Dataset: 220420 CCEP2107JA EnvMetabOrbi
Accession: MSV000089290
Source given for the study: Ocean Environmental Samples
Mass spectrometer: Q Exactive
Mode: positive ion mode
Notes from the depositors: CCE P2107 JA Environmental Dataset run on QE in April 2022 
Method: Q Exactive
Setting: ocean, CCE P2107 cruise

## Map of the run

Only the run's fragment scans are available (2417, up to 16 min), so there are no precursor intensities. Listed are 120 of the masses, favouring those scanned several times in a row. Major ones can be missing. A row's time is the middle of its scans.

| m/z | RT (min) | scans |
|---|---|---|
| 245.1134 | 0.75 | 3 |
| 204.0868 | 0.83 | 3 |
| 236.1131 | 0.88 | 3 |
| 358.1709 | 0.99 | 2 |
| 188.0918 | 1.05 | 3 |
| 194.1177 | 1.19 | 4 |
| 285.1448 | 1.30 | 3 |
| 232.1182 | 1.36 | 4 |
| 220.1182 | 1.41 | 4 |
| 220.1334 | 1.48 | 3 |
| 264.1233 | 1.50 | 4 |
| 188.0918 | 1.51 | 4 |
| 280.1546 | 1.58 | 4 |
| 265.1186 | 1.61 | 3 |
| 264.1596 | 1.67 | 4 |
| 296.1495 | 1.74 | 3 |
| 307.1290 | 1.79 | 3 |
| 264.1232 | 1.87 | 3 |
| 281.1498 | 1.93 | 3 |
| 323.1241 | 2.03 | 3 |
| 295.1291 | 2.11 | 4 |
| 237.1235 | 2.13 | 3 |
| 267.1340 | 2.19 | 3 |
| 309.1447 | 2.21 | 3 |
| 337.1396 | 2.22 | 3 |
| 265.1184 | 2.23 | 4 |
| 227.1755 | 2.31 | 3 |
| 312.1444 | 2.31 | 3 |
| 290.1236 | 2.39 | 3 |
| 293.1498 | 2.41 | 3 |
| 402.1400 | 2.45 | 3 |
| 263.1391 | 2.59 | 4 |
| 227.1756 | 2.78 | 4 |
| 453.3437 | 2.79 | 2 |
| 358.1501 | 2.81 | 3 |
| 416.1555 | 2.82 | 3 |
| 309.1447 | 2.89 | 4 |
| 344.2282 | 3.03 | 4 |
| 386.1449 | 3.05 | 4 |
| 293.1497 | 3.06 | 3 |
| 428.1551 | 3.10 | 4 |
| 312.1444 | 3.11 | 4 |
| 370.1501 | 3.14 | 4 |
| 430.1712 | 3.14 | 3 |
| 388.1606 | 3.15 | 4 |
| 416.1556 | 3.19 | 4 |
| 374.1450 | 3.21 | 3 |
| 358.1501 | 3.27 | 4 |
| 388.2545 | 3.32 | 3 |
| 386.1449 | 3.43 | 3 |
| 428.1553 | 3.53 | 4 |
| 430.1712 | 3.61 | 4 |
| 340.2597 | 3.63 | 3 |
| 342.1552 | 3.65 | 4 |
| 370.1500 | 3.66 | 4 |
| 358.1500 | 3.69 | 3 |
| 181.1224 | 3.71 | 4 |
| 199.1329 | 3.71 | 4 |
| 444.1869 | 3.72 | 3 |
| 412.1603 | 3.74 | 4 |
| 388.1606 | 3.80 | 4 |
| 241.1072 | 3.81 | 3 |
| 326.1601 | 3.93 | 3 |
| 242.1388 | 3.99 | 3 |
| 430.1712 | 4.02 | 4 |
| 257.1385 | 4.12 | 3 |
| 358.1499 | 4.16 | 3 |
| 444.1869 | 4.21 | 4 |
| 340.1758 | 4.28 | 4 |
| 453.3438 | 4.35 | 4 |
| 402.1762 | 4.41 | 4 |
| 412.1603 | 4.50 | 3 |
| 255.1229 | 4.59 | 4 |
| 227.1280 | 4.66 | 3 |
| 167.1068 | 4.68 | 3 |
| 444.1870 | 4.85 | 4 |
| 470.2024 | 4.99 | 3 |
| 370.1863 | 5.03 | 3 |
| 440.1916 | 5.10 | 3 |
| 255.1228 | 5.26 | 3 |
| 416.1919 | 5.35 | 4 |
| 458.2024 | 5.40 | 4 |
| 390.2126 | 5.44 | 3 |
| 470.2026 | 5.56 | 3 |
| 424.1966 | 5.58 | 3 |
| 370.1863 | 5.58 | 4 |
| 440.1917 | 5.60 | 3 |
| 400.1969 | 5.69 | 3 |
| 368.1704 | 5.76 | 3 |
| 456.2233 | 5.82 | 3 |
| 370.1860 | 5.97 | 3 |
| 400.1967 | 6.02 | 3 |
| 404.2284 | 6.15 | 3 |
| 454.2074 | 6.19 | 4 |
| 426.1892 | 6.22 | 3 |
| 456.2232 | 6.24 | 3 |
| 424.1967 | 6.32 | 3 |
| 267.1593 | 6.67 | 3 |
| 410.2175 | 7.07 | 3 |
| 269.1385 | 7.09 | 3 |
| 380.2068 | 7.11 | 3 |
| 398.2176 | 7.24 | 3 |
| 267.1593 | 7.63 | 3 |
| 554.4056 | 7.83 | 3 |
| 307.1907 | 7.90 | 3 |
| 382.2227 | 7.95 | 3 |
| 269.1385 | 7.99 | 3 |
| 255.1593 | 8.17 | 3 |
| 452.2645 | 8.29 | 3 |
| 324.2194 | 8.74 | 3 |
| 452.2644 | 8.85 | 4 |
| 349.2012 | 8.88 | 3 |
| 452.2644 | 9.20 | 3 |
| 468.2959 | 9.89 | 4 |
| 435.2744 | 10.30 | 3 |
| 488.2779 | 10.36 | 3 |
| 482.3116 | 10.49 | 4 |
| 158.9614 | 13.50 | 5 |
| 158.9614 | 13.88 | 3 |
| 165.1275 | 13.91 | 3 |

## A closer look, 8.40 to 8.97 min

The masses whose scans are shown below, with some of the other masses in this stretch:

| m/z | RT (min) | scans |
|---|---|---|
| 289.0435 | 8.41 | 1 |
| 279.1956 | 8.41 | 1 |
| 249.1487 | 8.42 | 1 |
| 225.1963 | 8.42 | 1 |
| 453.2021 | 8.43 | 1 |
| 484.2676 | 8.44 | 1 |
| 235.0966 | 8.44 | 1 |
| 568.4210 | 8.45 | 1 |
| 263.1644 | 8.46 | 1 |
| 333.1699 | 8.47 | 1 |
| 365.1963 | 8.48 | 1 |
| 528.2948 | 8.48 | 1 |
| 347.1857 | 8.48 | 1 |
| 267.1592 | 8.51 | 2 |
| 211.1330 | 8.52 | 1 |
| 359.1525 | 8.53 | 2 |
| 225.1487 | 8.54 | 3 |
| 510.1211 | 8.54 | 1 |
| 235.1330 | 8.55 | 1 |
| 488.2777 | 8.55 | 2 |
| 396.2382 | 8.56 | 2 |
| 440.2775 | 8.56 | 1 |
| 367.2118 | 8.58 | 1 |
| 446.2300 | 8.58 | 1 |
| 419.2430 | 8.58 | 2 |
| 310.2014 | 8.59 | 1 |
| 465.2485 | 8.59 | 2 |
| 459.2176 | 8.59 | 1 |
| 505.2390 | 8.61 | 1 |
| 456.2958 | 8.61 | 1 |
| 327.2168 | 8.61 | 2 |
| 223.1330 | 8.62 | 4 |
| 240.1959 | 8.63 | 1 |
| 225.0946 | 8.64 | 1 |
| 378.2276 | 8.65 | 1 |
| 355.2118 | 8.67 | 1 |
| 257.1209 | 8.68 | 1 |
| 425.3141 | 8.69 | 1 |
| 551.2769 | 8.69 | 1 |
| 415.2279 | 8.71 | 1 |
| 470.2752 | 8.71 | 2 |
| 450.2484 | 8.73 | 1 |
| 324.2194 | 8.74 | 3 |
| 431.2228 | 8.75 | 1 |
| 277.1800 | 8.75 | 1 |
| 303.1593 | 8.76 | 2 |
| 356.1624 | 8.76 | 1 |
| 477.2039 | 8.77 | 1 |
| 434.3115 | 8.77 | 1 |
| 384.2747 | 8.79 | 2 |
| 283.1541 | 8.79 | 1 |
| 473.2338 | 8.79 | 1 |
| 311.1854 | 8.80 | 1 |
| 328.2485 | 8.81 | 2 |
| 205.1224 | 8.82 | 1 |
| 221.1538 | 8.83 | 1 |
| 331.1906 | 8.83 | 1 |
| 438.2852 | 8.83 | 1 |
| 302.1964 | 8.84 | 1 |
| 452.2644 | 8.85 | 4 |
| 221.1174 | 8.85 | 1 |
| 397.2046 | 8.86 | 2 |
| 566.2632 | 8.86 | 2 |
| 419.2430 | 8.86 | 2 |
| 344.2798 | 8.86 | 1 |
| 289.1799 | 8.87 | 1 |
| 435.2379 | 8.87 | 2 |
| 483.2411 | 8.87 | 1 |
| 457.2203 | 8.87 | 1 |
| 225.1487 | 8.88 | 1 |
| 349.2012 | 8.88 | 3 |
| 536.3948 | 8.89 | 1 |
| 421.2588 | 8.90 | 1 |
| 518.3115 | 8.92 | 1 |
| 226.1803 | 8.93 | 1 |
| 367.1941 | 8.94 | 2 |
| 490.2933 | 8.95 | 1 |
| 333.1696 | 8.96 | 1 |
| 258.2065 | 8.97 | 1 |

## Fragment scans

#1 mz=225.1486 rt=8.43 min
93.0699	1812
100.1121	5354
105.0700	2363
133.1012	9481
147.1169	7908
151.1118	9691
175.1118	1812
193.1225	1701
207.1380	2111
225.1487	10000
Composition C13H21O3+; not identified further.
Fragment ions: m/z 93.0699 C7H9+ | m/z 105.0700 C8H9+ | m/z 147.1169 C11H15+ loss of C2H6O3 | m/z 151.1118 C10H15O+ loss of C3H6O2 | m/z 175.1118 C12H15O+ | m/z 193.1225 C12H17O2+ loss of CH4O | m/z 207.1380 C13H19O2+ loss of H2O | m/z 225.1487 C13H21O3+ precursor

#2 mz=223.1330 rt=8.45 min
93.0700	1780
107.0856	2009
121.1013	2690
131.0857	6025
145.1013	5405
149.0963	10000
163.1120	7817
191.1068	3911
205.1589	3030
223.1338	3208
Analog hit: Methyl jasmonate | CCC=CCC1C(=O)CCC1CC(=O)OC | [M+H]+ | delta -2.0157 | -H2. (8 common, 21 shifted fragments) Formula C13H18O3, [M+H]+. Most simply two fewer hydrogens (one more ring or double bond), position undetermined. The scaffold is a hypothesis.
Fragment ions: m/z 93.0700 C7H9+ | m/z 107.0856 C8H11+ | m/z 163.1120 C11H15O+ loss of C2H4O2 | m/z 191.1068 C12H15O2+ loss of CH4O | m/z 223.1338 C13H19O3+ precursor

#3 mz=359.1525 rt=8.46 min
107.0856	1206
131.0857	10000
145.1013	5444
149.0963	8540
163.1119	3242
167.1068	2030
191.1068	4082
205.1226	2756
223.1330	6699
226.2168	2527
C17H27O6S+; most likely C17H26O6S as [M+H]+. No structure assigned.
Fragment ions: m/z 107.0856 C8H11+ | m/z 163.1119 C11H15O+ | m/z 167.1068 C10H15O2+ | m/z 191.1068 C12H15O2+ | m/z 205.1226 C13H17O2+ | m/z 223.1330 C13H19O3+

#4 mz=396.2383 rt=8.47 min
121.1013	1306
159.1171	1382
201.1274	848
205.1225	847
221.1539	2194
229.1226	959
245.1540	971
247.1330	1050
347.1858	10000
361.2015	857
C21H34NO6+; most likely C21H30O6 as [M+NH4]+. No structure assigned.
Fragment ions: m/z 159.1171 C12H15+ | m/z 201.1274 C14H17O+ | m/z 205.1225 C13H17O2+ | m/z 221.1539 C14H21O2+ | m/z 245.1540 C16H21O2+ | m/z 247.1330 C15H19O3+ | m/z 347.1858 C20H27O5+ | m/z 361.2015 C21H29O5+ loss of H2O + NH3

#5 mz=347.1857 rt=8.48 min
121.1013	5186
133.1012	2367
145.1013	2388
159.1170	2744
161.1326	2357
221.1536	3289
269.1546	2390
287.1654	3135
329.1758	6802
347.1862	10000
Composition C20H27O5+; not identified further.
Fragment ions: m/z 159.1170 C12H15+ | m/z 161.1326 C12H17+ | m/z 221.1536 C14H21O2+ | m/z 269.1546 C18H21O2+ loss of C2H6O3 | m/z 287.1654 C18H23O3+ loss of C2H4O2 | m/z 329.1758 C20H25O4+ loss of H2O | m/z 347.1862 C20H27O5+ precursor

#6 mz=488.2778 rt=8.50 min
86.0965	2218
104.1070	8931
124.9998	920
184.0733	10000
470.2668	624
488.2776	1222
[M+H]+ of LPC 16:4, C24H42NO7P (rule-based lipid annotation). The chain is known only by its carbons and double bonds.
Fragment ions: m/z 86.0965 C5H12N+ | m/z 104.1070 C5H14NO+ | m/z 124.9998 C2H6O4P+ | m/z 184.0733 C5H15NO4P+ | m/z 470.2668 C24H41NO6P+ loss of H2O | m/z 488.2776 C24H43NO7P+ precursor

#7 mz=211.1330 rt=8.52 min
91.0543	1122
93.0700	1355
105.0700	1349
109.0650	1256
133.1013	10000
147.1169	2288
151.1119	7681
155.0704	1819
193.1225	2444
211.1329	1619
[M+H]+, C12H18O3, O=C1CCC(CC(=O)O)C1CC=CCC, Jasmonic acid [level 2]. Compound class: Lipids and lipid-like molecules > Fatty Acyls.
Fragment ions: m/z 91.0543 C7H7+ | m/z 93.0700 C7H9+ | m/z 105.0700 C8H9+ | m/z 109.0650 C7H9O+ | m/z 147.1169 C11H15+ loss of CH2O2 + H2O | m/z 151.1119 C10H15O+ (piece *C1CCC(=O)C1CC=CCC) | m/z 155.0704 C8H11O3+ (piece *CC1C(=O)CCC1CC(=O)O) | m/z 193.1225 C12H17O2+ loss of H2O | m/z 211.1329 C12H19O3+ precursor

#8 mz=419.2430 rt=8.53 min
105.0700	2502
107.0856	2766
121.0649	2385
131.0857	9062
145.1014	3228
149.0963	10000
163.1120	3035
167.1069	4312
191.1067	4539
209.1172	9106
Composition C24H35O6+; not identified further.
Fragment ions: m/z 105.0700 C8H9+ | m/z 107.0856 C8H11+ | m/z 121.0649 C8H9O+ | m/z 163.1120 C11H15O+ | m/z 167.1069 C10H15O2+ | m/z 191.1067 C12H15O2+ | m/z 209.1172 C12H17O3+

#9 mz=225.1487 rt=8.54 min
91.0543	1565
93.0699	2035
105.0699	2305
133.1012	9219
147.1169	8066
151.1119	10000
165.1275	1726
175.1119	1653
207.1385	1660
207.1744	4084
C13H21O3+; most likely C13H20O3 as [M+H]+. No structure assigned.
Possible structures for C13H20O3 [M+H]+ (probability): 0.22 Methyl jasmonate, CCC=CCC1C(=O)CCC1CC(=O)OC | 0.78 other
Fragment ions: m/z 91.0543 C7H7+ | m/z 93.0699 C7H9+ | m/z 105.0699 C8H9+ | m/z 147.1169 C11H15+ loss of C2H6O3 | m/z 151.1119 C10H15O+ loss of C3H6O2 | m/z 165.1275 C11H17O+ loss of C2H4O2 | m/z 175.1119 C12H15O+ | m/z 207.1385 C13H19O2+ loss of H2O

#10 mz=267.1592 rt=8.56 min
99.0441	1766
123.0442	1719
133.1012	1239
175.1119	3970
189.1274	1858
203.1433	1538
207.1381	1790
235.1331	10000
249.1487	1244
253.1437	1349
Composition C15H23O4+; not identified further.
Fragment ions: m/z 99.0441 C5H7O2+ | m/z 123.0442 C7H7O2+ | m/z 175.1119 C12H15O+ loss of C3H8O3 | m/z 189.1274 C13H17O+ loss of C2H6O3 | m/z 203.1433 C14H19O+ loss of CH2O2 + H2O | m/z 207.1381 C13H19O2+ loss of C2H4O2 | m/z 235.1331 C14H19O3+ loss of CH4O | m/z 249.1487 C15H21O3+ loss of H2O | m/z 253.1437 C14H21O4+ loss of CH2

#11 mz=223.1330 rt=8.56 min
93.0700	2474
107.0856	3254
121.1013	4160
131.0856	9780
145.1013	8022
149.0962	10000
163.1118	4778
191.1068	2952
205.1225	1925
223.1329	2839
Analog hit: Methyl jasmonate | CCC=CCC1C(=O)CCC1CC(=O)OC | [M+H]+ | delta -2.0157 | -H2. 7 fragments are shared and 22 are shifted. Formula C13H18O3, [M+H]+. Probably two fewer hydrogens (one more ring or double bond); the site is not known. Treat the relationship as a lead only.
Fragment ions: m/z 93.0700 C7H9+ | m/z 107.0856 C8H11+ | m/z 163.1118 C11H15O+ loss of C2H4O2 | m/z 191.1068 C12H15O2+ loss of CH4O | m/z 205.1225 C13H17O2+ loss of H2O | m/z 223.1329 C13H19O3+ precursor

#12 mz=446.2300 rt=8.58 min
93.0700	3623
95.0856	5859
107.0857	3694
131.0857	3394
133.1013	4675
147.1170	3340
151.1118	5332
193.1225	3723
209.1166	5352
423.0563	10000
Composition C21H37NO7P+; not identified further. Likely class: Glycerophospholipids. This scan alone may not settle the call.
Fragment ions: m/z 93.0700 C7H9+ | m/z 95.0856 C7H11+ | m/z 107.0857 C8H11+ | m/z 147.1170 C11H15+ | m/z 151.1118 C10H15O+ | m/z 193.1225 C12H17O2+ | m/z 209.1166 C12H17O3+

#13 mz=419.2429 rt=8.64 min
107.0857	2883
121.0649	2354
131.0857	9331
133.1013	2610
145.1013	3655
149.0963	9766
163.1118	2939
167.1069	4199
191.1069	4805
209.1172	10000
C24H35O6+; most likely C24H34O6 as [M+H]+. No structure assigned.
Fragment ions: m/z 107.0857 C8H11+ | m/z 121.0649 C8H9O+ | m/z 163.1118 C11H15O+ | m/z 167.1069 C10H15O2+ | m/z 191.1069 C12H15O2+ | m/z 209.1172 C12H17O3+

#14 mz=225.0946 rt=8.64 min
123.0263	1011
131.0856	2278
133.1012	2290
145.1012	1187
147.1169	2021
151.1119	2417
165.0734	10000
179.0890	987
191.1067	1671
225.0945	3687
Ion formula probably C12H17O2S+.
Fragment ions: m/z 123.0263 C7H7S+ | m/z 147.1169 C11H15+ loss of CH2O2S | m/z 151.1119 C10H15O+ loss of C2H2OS | m/z 165.0734 C10H13S+ loss of C2H4O2 | m/z 179.0890 C11H15S+ loss of CH2O2 | m/z 191.1067 C12H15O2+ loss of H2S | m/z 225.0945 C12H17O2S+ precursor

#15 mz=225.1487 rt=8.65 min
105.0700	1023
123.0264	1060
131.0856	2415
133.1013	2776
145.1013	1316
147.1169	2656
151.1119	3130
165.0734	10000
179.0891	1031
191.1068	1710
Composition C13H21O3+; not identified further. This ion alone may not settle the call.
Fragment ions: m/z 105.0700 C8H9+ | m/z 147.1169 C11H15+ loss of C2H6O3 | m/z 151.1119 C10H15O+ loss of C3H6O2 | m/z 191.1068 C12H15O2+

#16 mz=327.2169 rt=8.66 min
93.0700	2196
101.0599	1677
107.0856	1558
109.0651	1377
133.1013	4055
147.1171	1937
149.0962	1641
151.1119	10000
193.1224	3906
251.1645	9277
C18H31O5+; most likely C18H30O5 as [M+H]+. No structure assigned.
Fragment ions: m/z 93.0700 C7H9+ | m/z 101.0599 C5H9O2+ | m/z 107.0856 C8H11+ | m/z 109.0651 C7H9O+ | m/z 147.1171 C11H15+ | m/z 151.1119 C10H15O+ | m/z 193.1224 C12H17O2+ | m/z 251.1645 C15H23O3+ loss of C3H8O2

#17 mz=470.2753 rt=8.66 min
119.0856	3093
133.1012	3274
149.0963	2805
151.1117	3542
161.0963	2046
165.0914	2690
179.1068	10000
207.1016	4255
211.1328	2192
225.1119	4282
C24H40NO8+; most likely C24H36O8 as [M+NH4]+. No structure assigned.
Fragment ions: m/z 119.0856 C9H11+ | m/z 151.1117 C10H15O+ | m/z 161.0963 C11H13O+ | m/z 165.0914 C10H13O2+ | m/z 179.1068 C11H15O2+ | m/z 207.1016 C12H15O3+ | m/z 211.1328 C12H19O3+ | m/z 225.1119 C12H17O4+

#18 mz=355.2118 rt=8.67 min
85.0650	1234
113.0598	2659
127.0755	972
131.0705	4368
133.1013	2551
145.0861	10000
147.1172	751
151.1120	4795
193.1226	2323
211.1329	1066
Composition C19H31O6+; not identified further.
Fragment ions: m/z 85.0650 C5H9O+ | m/z 113.0598 C6H9O2+ | m/z 127.0755 C7H11O2+ | m/z 131.0705 C6H11O3+ | m/z 147.1172 C11H15+ | m/z 151.1120 C10H15O+ | m/z 193.1226 C12H17O2+ | m/z 211.1329 C12H19O3+

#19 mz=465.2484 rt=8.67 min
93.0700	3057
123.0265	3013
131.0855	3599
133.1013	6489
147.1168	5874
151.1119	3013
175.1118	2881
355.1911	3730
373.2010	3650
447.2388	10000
Formula only (level 4): C25H36O8, [M+H]+.
Fragment ions: m/z 93.0700 C7H9+ | m/z 147.1168 C11H15+ | m/z 151.1119 C10H15O+ | m/z 175.1118 C12H15O+ | m/z 355.1911 C22H27O4+ | m/z 373.2010 C22H29O5+ loss of C3H8O3 | m/z 447.2388 C25H35O7+ loss of H2O

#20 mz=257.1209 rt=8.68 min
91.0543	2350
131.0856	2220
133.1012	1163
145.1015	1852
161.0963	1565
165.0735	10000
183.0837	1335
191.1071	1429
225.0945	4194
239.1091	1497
Ion formula probably C13H21O3S+.
Possible structures for C13H20O3S [M+H]+ (probability): 0.20 COC(=O)CCCCC1SCC2CC(=O)CC21 | 0.80 other
Fragment ions: m/z 91.0543 C7H7+ | m/z 161.0963 C11H13O+ | m/z 165.0735 C10H13S+ loss of C3H8O3 | m/z 183.0837 C10H15OS+ loss of C3H6O2 | m/z 191.1071 C12H15O2+ | m/z 225.0945 C12H17O2S+ loss of CH4O

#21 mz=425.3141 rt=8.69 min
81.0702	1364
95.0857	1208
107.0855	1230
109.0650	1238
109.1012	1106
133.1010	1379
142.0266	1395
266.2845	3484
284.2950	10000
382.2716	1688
C20H46N2O5P+; most likely C20H45N2O5P as [M+H]+. No structure assigned.
Possible structures for C20H45N2O5P [M+H]+ (probability): 0.10 CCCCCCCCCCCCCCCC(O)C(N)COP(=O)(O)OCCN (in silico) | 0.90 other
Fragment ions: m/z 81.0702 C6H9+ | m/z 95.0857 C7H11+ | m/z 107.0855 C8H11+ | m/z 109.0650 C7H9O+ | m/z 109.1012 C8H13+ | m/z 142.0266 C2H9NO4P+ | m/z 266.2845 C18H36N+ | m/z 284.2950 C18H38NO+ | m/z 382.2716 C18H41NO5P+ loss of C2H5N

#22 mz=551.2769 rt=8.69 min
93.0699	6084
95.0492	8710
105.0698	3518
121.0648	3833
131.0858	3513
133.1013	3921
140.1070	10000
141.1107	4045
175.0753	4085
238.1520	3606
By mass alone: 140.1070 C8H14NO+, 121.0648 C8H9O+, 105.0698 C8H9+, 95.0492 C6H7O+, 93.0699 C7H9+.

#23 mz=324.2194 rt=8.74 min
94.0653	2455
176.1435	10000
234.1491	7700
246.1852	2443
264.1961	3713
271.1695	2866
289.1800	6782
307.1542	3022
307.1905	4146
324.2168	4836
Ion formula probably C18H30NO4+.
Fragment ions: m/z 94.0653 C6H8N+ | m/z 176.1435 C12H18N+ | m/z 234.1491 C14H20NO2+ loss of C4H10O2 | m/z 246.1852 C16H24NO+ loss of C2H6O3 | m/z 264.1961 C16H26NO2+ loss of C2H4O2 | m/z 271.1695 C18H23O2+ loss of 2 H2O + NH3 | m/z 289.1800 C18H25O3+ loss of H2O + NH3 | m/z 307.1905 C18H27O4+ loss of NH3 | m/z 324.2168 C18H30NO4+ precursor

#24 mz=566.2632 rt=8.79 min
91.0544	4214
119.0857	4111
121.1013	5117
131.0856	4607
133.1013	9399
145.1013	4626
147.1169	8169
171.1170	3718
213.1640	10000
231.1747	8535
Tentatively the lipid SQMG 16:4 (C25H40O11S, [M+NH4]+).
Fragment ions: m/z 91.0544 C7H7+ | m/z 119.0857 C9H11+ | m/z 147.1169 C11H15+ | m/z 171.1170 C13H15+ | m/z 213.1640 C16H21+ | m/z 231.1747 C16H23O+

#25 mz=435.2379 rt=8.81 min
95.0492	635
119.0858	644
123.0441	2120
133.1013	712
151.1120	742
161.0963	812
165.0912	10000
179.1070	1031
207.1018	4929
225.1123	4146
Composition C24H35O7+; not identified further.
Fragment ions: m/z 95.0492 C6H7O+ | m/z 119.0858 C9H11+ | m/z 123.0441 C7H7O2+ | m/z 151.1120 C10H15O+ | m/z 161.0963 C11H13O+ | m/z 165.0912 C10H13O2+ | m/z 179.1070 C11H15O2+ | m/z 207.1018 C12H15O3+ | m/z 225.1123 C12H17O4+

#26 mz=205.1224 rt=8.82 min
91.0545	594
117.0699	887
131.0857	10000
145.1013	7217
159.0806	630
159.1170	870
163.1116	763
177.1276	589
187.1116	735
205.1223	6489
Composition C13H17O2+; not identified further.
Fragment ions: m/z 91.0545 C7H7+ | m/z 117.0699 C9H9+ loss of C4H8O2 | m/z 159.0806 C11H11O+ loss of C2H6O | m/z 159.1170 C12H15+ loss of CH2O2 | m/z 163.1116 C11H15O+ loss of C2H2O | m/z 177.1276 C12H17O+ loss of CO | m/z 187.1116 C13H15O+ loss of H2O | m/z 205.1223 C13H17O2+ precursor

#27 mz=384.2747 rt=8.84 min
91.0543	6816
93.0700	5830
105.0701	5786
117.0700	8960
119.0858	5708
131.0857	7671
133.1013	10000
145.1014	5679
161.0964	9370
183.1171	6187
Composition C21H38NO5+; not identified further.
Fragment ions: m/z 91.0543 C7H7+ | m/z 93.0700 C7H9+ | m/z 105.0701 C8H9+ | m/z 117.0700 C9H9+ | m/z 119.0858 C9H11+ | m/z 161.0964 C11H13O+ | m/z 183.1171 C14H15+

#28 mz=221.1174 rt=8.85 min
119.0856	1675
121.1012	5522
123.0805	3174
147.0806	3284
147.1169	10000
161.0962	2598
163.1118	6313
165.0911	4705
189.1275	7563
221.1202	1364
Composition C13H17O3+; not identified further.
Fragment ions: m/z 119.0856 C9H11+ | m/z 123.0805 C8H11O+ loss of C5H6O2 | m/z 147.0806 C10H11O+ loss of C3H6O2 | m/z 147.1169 C11H15+ loss of C2H2O3 | m/z 161.0962 C11H13O+ loss of C2H4O2 | m/z 163.1118 C11H15O+ loss of C2H2O2 | m/z 165.0911 C10H13O2+ loss of C3H4O

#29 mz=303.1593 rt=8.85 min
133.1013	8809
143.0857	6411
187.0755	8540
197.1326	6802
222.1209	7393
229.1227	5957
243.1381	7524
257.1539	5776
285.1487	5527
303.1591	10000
Composition C18H23O4+; not identified further.
Fragment ions: m/z 143.0857 C11H11+ | m/z 187.0755 C12H11O2+ | m/z 197.1326 C15H17+ | m/z 229.1227 C15H17O2+ loss of C3H6O2 | m/z 243.1381 C16H19O2+ loss of C2H4O2 | m/z 257.1539 C17H21O2+ loss of CH2O2 | m/z 285.1487 C18H21O3+ loss of H2O | m/z 303.1591 C18H23O4+ precursor

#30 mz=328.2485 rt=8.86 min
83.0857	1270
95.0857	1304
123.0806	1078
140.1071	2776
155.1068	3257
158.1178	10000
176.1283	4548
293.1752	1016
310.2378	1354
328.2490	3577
[M+H]+ of C18H33NO4; probably CC(C)CC1NC(=O)CCCCCCCC(C)OC(=O)CC1O or a near isomer.
Fragment ions: m/z 83.0857 C6H11+ | m/z 95.0857 C7H11+ | m/z 123.0806 C8H11O+ | m/z 140.1071 C8H14NO+ | m/z 155.1068 C9H15O2+ | m/z 158.1178 C8H16NO2+ | m/z 176.1283 C8H18NO3+ | m/z 310.2378 C18H32NO3+ loss of H2O | m/z 328.2490 C18H34NO4+ precursor

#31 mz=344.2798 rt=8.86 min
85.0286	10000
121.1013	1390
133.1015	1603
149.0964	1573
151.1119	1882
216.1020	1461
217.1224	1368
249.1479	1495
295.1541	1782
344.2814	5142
Ion formula probably C19H38NO4+.
Fragment ions: m/z 85.0286 C4H5O2+ | m/z 151.1119 C10H15O+ | m/z 344.2814 C19H38NO4+ precursor

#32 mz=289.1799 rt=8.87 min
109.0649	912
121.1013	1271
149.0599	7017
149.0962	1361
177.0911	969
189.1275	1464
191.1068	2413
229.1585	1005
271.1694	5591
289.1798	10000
Composition C18H25O3+; not identified further.
Fragment ions: m/z 109.0649 C7H9O+ | m/z 149.0599 C9H9O2+ | m/z 177.0911 C11H13O2+ | m/z 189.1275 C13H17O+ | m/z 191.1068 C12H15O2+ loss of C6H10O | m/z 229.1585 C16H21O+ loss of C2H4O2 | m/z 271.1694 C18H23O2+ loss of H2O | m/z 289.1798 C18H25O3+ precursor

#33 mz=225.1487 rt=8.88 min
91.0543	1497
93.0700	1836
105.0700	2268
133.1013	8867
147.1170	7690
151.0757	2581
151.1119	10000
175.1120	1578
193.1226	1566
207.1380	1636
C13H21O3+; most likely C13H20O3 as [M+H]+. No structure assigned.
Possible structures for C13H20O3 [M+H]+ (probability): 0.22 Methyl jasmonate, CCC=CCC1C(=O)CCC1CC(=O)OC | 0.78 other
Fragment ions: m/z 91.0543 C7H7+ | m/z 93.0700 C7H9+ | m/z 105.0700 C8H9+ | m/z 147.1170 C11H15+ loss of C2H6O3 | m/z 151.0757 C9H11O2+ loss of C4H10O | m/z 151.1119 C10H15O+ loss of C3H6O2 | m/z 175.1120 C12H15O+ | m/z 193.1226 C12H17O2+ loss of CH4O | m/z 207.1380 C13H19O2+ loss of H2O

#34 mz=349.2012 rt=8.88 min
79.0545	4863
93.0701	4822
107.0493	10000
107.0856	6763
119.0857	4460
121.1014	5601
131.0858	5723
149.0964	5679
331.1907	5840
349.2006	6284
Composition C20H29O5+; not identified further.
Fragment ions: m/z 79.0545 C6H7+ | m/z 93.0701 C7H9+ | m/z 107.0493 C7H7O+ | m/z 107.0856 C8H11+ | m/z 119.0857 C9H11+ | m/z 331.1907 C20H27O4+ loss of H2O | m/z 349.2006 C20H29O5+ precursor

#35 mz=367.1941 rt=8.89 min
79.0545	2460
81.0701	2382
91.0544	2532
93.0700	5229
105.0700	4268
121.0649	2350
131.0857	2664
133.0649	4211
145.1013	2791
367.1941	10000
Ranked ion formulas (unconfirmed): C20H31O4S+, score 0.89; C23H28ClN2+, score 0.09. If right, neutral C20H30O4S, [M+H]+. If C20H31O4S+: peaks explained: 133.0649 C9H9O+, 121.0649 C8H9O+, 105.0700 C8H9+, 93.0700 C7H9+, 91.0544 C7H7+, 81.0701 C6H9+, 79.0545 C6H7+.

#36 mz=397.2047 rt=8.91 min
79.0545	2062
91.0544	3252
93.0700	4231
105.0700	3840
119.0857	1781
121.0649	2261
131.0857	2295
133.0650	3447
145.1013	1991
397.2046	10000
Ranked ion formulas (unconfirmed): C21H33O5S+, score 0.90. If C21H33O5S+: assigned ions: 133.0650 C9H9O+, 121.0649 C8H9O+, 119.0857 C9H11+, 105.0700 C8H9+, 93.0700 C7H9+, 91.0544 C7H7+, 79.0545 C6H7+.

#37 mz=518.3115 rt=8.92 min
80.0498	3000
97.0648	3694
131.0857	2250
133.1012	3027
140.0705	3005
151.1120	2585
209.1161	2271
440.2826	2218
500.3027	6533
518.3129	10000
Composition C29H44NO7+; not identified further.
Fragment ions: m/z 80.0498 C5H6N+ | m/z 97.0648 C6H9O+ | m/z 140.0705 C7H10NO2+ | m/z 151.1120 C10H15O+ | m/z 518.3129 C29H44NO7+ precursor

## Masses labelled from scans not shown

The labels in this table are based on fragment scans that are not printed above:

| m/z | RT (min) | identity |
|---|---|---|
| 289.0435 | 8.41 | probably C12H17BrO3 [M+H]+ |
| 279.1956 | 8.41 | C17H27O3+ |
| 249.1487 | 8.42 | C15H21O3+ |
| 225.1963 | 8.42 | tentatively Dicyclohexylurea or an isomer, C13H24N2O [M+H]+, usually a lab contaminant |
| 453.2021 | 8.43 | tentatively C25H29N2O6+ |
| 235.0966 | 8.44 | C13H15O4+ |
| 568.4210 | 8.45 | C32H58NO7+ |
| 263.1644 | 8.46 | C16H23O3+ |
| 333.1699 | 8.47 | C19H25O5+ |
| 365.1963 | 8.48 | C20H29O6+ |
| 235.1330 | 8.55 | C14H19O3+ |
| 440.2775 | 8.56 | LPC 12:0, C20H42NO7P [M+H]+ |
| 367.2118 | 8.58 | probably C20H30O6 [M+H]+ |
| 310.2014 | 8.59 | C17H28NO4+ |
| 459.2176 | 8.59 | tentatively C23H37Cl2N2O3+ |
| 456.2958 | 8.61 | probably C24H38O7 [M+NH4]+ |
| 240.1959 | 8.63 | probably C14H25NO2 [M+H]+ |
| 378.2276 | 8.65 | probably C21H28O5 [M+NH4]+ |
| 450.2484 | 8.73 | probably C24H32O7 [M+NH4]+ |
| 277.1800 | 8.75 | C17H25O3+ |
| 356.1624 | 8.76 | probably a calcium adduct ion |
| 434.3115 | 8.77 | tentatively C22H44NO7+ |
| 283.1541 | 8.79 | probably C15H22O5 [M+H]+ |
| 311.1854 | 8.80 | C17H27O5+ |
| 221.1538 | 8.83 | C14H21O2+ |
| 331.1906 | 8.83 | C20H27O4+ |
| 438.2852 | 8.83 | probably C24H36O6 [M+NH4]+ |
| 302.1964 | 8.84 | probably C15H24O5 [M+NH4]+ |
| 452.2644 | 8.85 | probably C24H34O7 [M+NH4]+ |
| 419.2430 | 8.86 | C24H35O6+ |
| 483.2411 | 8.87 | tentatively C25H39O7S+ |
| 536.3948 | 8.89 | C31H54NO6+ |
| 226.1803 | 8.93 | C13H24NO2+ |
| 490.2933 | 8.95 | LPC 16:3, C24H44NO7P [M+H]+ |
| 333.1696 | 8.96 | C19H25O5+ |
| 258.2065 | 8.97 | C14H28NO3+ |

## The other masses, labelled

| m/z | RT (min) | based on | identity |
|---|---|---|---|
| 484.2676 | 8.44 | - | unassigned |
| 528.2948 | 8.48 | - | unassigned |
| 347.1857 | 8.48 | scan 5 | C20H27O5+ |
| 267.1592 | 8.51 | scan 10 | C15H23O4+ |
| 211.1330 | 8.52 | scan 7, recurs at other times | putatively Jasmonic acid, C12H18O3 [M+H]+ (perhaps background, or a peak's tail) |
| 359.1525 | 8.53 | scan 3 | probably C17H26O6S [M+H]+ |
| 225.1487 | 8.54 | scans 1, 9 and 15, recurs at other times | probably C13H20O3 [M+H]+ (perhaps background, or a peak's tail) |
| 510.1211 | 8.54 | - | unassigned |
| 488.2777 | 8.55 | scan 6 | LPC 16:4, C24H42NO7P [M+H]+ |
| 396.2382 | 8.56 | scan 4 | probably C21H30O6 [M+NH4]+ |
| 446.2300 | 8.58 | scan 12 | probably C21H37NO7P+ |
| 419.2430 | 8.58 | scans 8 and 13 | probably C24H34O6 [M+H]+ |
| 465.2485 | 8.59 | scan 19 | probably C25H36O8 [M+H]+ |
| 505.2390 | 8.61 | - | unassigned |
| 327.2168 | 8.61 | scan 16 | probably C18H30O5 [M+H]+ |
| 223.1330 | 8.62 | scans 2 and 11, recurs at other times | probably C13H18O3 [M+H]+ (perhaps background, or a peak's tail) |
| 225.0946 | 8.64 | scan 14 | tentatively C12H17O2S+ |
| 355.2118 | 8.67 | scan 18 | C19H31O6+ |
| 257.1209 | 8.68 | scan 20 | tentatively C13H21O3S+ |
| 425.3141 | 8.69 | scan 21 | probably C20H45N2O5P [M+H]+ |
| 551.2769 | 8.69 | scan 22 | unassigned |
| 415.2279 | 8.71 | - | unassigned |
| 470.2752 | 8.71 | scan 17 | probably C24H36O8 [M+NH4]+ |
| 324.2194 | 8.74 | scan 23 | tentatively C18H30NO4+ |
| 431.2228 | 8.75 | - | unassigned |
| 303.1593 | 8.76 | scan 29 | C18H23O4+ |
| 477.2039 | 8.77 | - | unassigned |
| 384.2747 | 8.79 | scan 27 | C21H38NO5+ |
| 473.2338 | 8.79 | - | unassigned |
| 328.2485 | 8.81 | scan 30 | likely CC(C)CC1NC(=O)CCCCCCCC(C)OC(=O)CC1O or an isomer, C18H33NO4 [M+H]+ |
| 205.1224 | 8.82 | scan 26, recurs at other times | C13H17O2+ (perhaps background, or a peak's tail) |
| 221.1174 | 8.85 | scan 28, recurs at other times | C13H17O3+ (perhaps background, or a peak's tail) |
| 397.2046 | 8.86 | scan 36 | unassigned |
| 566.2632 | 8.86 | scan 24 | tentatively SQMG 16:4, C25H40O11S [M+NH4]+ |
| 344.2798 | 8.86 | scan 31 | tentatively C19H38NO4+ |
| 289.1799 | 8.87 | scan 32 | C18H25O3+ |
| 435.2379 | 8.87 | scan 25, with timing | probably [M+H]+ of the molecule that gives 452.2644 (C24H34O7) |
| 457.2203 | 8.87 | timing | probably [M+Na]+ of the molecule that gives 452.2644 (C24H34O7) |
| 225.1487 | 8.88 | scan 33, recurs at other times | probably C13H20O3 [M+H]+ (perhaps background, or a peak's tail) |
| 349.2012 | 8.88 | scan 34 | C20H29O5+ |
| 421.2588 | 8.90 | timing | probably [M+H]+ of the molecule that gives 438.2852 (C24H36O6) |
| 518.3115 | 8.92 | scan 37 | C29H44NO7+ |
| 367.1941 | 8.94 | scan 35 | unassigned |

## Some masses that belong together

- At 8.83 min, 2 masses probably come from one molecule, C24H36O6: 438.2852 [M+NH4]+ and 421.2588 [M+H]+.
- At 8.85 min, 3 masses probably come from one molecule, C24H34O7: 452.2644 [M+NH4]+, 435.2379 [M+H]+ and 457.2203 [M+Na]+.